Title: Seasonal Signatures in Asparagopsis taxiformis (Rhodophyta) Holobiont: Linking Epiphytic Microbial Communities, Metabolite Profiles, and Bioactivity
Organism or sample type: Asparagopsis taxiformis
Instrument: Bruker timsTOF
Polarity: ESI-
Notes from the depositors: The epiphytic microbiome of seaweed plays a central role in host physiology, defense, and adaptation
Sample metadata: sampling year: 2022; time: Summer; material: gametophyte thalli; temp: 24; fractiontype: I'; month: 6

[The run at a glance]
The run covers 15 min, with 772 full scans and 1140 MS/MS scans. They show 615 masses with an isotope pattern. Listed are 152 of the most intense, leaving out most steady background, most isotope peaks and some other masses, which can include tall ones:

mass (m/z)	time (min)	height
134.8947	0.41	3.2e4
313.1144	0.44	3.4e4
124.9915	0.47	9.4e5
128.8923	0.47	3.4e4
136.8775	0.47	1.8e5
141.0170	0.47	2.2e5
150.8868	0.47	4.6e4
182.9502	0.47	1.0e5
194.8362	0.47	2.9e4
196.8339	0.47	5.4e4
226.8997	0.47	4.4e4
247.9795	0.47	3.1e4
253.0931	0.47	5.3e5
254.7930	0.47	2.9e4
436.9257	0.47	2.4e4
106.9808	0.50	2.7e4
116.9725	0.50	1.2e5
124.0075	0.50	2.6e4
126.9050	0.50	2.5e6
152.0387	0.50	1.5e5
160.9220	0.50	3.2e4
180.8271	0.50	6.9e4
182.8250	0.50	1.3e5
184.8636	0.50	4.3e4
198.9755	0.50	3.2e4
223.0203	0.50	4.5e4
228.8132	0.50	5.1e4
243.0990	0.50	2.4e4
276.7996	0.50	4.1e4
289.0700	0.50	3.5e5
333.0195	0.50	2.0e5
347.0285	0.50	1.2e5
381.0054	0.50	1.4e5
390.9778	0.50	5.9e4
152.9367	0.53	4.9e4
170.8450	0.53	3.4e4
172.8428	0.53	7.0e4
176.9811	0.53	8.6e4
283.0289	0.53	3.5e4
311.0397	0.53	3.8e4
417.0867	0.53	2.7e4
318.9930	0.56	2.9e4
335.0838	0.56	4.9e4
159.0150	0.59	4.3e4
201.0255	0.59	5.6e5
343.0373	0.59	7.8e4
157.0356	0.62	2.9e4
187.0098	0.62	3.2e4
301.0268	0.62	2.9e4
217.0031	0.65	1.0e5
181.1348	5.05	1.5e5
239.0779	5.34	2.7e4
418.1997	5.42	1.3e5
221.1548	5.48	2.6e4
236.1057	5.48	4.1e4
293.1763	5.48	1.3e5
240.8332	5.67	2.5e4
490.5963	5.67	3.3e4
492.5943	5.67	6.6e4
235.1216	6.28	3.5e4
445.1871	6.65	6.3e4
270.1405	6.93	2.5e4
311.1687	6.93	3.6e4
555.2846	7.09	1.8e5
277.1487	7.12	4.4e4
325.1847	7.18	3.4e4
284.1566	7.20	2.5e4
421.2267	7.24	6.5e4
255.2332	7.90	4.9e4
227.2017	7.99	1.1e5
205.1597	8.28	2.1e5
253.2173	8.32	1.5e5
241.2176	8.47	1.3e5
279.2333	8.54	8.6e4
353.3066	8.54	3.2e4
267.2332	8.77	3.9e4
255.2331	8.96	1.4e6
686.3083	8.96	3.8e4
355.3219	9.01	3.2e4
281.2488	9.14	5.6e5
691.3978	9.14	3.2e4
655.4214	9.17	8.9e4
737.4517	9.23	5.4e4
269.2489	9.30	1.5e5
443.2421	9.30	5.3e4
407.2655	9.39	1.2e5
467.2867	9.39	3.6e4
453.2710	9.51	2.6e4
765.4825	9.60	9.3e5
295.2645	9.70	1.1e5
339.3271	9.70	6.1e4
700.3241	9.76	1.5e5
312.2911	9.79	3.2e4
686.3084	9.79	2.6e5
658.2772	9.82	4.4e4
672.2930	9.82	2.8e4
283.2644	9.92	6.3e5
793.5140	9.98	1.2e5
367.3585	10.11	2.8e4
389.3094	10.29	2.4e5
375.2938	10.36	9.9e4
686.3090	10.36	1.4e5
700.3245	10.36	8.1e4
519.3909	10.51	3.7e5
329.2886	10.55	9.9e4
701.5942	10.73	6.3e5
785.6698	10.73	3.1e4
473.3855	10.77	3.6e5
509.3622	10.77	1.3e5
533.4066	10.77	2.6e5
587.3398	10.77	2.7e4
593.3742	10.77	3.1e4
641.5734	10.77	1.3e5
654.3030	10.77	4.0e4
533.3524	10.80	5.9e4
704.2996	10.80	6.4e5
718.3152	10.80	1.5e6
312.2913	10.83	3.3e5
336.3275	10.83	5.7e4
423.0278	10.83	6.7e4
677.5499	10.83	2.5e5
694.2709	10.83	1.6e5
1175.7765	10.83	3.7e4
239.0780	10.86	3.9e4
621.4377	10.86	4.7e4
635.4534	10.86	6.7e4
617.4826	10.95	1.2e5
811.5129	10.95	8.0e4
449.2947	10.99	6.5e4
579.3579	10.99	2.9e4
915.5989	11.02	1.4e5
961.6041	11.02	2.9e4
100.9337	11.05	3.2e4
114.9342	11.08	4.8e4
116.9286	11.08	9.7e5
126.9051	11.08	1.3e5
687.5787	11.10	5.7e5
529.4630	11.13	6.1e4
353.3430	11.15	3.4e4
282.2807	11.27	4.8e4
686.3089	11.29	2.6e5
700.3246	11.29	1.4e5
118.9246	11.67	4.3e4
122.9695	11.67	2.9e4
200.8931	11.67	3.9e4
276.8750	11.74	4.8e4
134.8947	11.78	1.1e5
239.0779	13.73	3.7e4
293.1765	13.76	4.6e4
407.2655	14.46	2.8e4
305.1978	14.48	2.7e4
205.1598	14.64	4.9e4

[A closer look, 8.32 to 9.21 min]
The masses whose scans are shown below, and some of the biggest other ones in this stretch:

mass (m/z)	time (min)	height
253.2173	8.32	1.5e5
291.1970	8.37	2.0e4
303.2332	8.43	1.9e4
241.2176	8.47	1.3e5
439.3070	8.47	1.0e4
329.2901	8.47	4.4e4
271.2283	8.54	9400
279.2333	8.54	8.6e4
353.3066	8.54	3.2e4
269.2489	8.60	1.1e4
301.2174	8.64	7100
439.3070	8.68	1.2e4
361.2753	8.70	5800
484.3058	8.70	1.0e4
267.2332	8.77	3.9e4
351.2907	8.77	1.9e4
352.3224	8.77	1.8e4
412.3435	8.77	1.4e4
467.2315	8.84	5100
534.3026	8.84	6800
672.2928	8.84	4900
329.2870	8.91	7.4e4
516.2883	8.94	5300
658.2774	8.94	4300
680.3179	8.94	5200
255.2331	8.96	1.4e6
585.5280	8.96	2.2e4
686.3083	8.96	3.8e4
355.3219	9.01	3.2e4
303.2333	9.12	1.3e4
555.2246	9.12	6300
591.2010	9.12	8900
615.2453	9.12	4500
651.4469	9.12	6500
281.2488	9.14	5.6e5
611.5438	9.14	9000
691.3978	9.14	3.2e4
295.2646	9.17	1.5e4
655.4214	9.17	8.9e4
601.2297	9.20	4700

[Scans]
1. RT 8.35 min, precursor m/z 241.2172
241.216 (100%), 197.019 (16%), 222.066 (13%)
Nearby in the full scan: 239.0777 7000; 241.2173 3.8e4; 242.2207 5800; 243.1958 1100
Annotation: Ion formula probably C15H29O2-. A better scan would help confirm this.

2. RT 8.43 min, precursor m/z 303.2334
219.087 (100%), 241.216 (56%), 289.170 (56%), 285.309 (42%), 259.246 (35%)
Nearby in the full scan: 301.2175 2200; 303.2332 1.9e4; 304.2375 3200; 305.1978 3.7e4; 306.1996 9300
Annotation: Ion formula probably C20H31O2-. Much of the strong signal is not assigned to this ion.

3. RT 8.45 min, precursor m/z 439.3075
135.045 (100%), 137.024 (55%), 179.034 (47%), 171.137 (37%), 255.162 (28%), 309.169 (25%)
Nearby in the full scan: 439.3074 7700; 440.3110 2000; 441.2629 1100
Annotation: Ion formula C25H43O6-; adduct and structure open. A better scan would help confirm this. Estimated probability 0.93.
Fragment ions:
  135.045 C8H7O2-
  137.024 C7H5O3-
Ranked candidates for C25H44O6 [M-H]-:
  0.22 C=C(CC(CCC(=O)OCC(CC)CCCC)C(=O)OCC(CC)CCCC)C(=O)O
  0.78 not listed

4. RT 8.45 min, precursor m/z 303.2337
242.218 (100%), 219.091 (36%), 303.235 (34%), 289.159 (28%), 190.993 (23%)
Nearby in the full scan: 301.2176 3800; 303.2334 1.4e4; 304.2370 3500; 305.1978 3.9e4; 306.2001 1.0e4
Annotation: Ion formula C20H31O2-; adduct and structure open. A better scan would help confirm this. Much of the strong signal is not assigned to this ion.

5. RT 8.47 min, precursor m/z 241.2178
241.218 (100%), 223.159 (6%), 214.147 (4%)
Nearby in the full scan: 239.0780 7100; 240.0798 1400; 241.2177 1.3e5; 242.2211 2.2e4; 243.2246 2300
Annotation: Ion formula C15H29O2-; adduct and structure open. A better scan would help confirm this.

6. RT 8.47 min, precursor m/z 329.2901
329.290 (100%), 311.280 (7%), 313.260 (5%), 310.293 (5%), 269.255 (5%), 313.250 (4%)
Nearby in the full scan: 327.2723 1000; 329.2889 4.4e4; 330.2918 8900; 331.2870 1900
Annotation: Ion formula probably C20H41OS-. A better scan would help confirm this.

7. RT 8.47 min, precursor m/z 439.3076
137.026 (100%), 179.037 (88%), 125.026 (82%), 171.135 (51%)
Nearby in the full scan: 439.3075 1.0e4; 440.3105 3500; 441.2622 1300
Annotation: Ion formula probably C25H43O6-. A better scan would help confirm this.

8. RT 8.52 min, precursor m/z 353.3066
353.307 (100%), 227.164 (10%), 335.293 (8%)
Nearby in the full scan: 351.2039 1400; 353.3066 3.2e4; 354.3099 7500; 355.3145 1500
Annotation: Ion formula C22H41O3-; adduct and structure open. A better scan would help confirm this.

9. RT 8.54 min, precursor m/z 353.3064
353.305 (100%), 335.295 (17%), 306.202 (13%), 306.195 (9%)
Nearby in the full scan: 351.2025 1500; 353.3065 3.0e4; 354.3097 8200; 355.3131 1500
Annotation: Ion formula C22H41O3-; adduct and structure open.

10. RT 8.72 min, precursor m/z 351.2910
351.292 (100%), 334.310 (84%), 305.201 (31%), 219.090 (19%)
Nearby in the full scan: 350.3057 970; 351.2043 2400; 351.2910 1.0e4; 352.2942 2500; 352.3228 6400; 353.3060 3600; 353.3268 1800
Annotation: Ion formula probably C22H39O3-. A better scan would help confirm this. Much of the strong signal is not assigned to this ion.

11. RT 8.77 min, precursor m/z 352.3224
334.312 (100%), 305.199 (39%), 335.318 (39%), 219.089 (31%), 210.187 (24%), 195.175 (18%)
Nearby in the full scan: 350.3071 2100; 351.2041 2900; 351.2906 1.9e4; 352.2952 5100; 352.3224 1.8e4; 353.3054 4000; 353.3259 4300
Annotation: Ion formula C22H42NO2-; adduct and structure open. Estimated probability 0.94.
Fragment ions:
  195.175 C13H23O- (loss of C9H19NO)
  210.187 C13H24NO- (loss of C9H18O)
  334.312 C22H40NO- (loss of H2O)

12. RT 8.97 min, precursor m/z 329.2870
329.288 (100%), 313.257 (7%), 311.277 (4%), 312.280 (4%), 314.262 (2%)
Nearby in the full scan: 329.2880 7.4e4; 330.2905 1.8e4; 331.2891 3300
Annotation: Ion formula probably C20H41OS-. A better scan would help confirm this. Estimated probability 0.79.
Fragment ions:
  311.277 C20H39S- (loss of H2O)
  313.257 C19H37OS- (loss of CH4)
  329.288 C20H41OS- (precursor)

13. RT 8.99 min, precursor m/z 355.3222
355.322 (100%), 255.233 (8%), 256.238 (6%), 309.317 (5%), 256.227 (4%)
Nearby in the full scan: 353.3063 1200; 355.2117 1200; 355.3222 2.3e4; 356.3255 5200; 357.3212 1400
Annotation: Ion formula C22H43O3-; adduct and structure open. Estimated probability 1.00. Likely class: Fatty Acyls.
Fragment ions:
  255.233 C16H31O2- (loss of C6H12O)
  309.317 C21H41O- (loss of CH2O2)
  355.322 C22H43O3- (precursor)

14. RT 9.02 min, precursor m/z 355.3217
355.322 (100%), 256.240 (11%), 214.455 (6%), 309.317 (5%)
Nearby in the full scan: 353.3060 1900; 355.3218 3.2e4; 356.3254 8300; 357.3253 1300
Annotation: Ion formula C22H43O3-; adduct and structure open. Estimated probability 0.97. Likely class: Fatty Acyls. A better scan would help confirm this.
Fragment ions:
  309.317 C21H41O- (loss of CH2O2)
  355.322 C22H43O3- (precursor)

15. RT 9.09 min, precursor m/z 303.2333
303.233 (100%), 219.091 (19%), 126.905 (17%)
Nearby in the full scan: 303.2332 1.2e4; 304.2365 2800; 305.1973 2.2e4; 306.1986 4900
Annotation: Ion formula probably C20H31O2-. A better scan would help confirm this.

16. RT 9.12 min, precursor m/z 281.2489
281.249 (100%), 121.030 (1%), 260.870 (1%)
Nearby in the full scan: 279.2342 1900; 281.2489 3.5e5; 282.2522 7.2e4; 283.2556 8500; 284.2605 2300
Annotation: Ion formula C18H33O2-; adduct and structure open. A better scan would help confirm this.

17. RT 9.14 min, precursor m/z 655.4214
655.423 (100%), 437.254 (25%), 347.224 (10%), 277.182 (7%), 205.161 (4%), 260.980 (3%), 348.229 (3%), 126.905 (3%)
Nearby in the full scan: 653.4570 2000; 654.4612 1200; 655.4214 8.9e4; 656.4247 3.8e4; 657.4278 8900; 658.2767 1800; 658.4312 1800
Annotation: Likely formula C39H60O8 ([M-H]-, ion C39H59O8-). Estimated probability 0.97. Likely class: Benzene and substituted derivatives.
Fragment ions:
  277.182 C17H25O3-
  347.224 C21H31O4-
  437.254 C24H37O7-
  655.423 C39H59O8- (precursor)
Ranked candidates for C39H60O8 [M-H]-:
  0.59 CC(C)(C)c1cc(CCC(=O)OCC(CO)(CO)COC(=O)CCc2cc(C(C)(C)C)c(O)c(C(C)(C)C)c2)cc(C(C)(C)C)c1O
  0.41 not listed

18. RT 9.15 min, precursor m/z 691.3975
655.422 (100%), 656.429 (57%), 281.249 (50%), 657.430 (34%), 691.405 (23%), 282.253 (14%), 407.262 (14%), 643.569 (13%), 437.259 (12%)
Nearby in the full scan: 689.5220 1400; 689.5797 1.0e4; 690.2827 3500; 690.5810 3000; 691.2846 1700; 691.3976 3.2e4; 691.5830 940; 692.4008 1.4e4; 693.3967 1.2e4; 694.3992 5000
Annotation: Appears at about the same time as scan 17, and together they fit one molecule, C39H60O8, as [M-H]- there and [M+Cl]- here. Tentatively CC(C)(C)c1cc(CCC(=O)OCC(CO)(CO)COC(=O)CCc2cc(C(C)(C)C)c(O)c(C(C)(C)C)c2)cc(C(C)(C)C)c1O (C39H60O8, [M+Cl]-). This ion alone may not settle the call. Estimated probability 0.64.
Fragment ions:
  281.249 C18H33O2-
  655.422 C39H59O8- (loss of HCl)
  656.429 C39H60O8-•
  691.405 C39H60ClO8- (precursor)

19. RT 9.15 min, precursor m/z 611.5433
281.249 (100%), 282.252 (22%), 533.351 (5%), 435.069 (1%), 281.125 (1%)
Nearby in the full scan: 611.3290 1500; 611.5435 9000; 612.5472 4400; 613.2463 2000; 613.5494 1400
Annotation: Candidate ion formulas, none certain: C41H71O3-, score 0.08.

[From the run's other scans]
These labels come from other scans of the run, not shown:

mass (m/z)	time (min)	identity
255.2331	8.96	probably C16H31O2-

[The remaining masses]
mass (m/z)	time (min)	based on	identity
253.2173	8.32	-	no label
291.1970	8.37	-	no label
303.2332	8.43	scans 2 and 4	tentatively C20H31O2- (the spectrum may be mixed)
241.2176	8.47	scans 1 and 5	tentatively C15H29O2-
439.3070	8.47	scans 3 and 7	probably C25H43O6-
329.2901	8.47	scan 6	tentatively C20H41OS-
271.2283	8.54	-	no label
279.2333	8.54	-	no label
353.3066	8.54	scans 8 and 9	probably C22H41O3-
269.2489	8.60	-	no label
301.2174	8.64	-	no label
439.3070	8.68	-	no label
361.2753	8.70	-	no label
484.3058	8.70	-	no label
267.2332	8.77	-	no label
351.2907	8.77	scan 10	tentatively C22H39O3- (the spectrum may be mixed)
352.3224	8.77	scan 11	C22H42NO2-
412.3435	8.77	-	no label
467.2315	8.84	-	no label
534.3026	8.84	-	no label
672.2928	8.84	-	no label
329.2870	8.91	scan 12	tentatively C20H41OS-
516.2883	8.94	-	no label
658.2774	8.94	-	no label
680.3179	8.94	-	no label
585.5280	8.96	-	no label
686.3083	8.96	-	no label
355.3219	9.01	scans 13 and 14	C22H43O3-
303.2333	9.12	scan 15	tentatively C20H31O2-
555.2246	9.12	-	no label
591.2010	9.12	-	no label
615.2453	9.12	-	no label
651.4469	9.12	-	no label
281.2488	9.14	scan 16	probably C18H33O2-
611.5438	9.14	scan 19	no label
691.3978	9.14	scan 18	tentatively CC(C)(C)c1cc(CCC(=O)OCC(CO)(CO)COC(=O)CCc2cc(C(C)(C)C)c(O)c(C(C)(C)C)c2)cc(C(C)(C)C)c1O, C39H60O8 [M+Cl]-, usually a lab contaminant
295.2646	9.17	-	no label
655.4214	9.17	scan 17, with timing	probably [M-H]- of the molecule that gives 691.3978 (C39H60O8), usually a lab contaminant
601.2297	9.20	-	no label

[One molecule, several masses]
- At 9.14 min, 2 masses probably come from one molecule, tentatively CC(C)(C)c1cc(CCC(=O)OCC(CO)(CO)COC(=O)CCc2cc(C(C)(C)C)c(O)c(C(C)(C)C)c2)cc(C(C)(C)C)c1O (C39H60O8), usually a lab contaminant: 691.3978 [M+Cl]- and 655.4214 [M-H]-.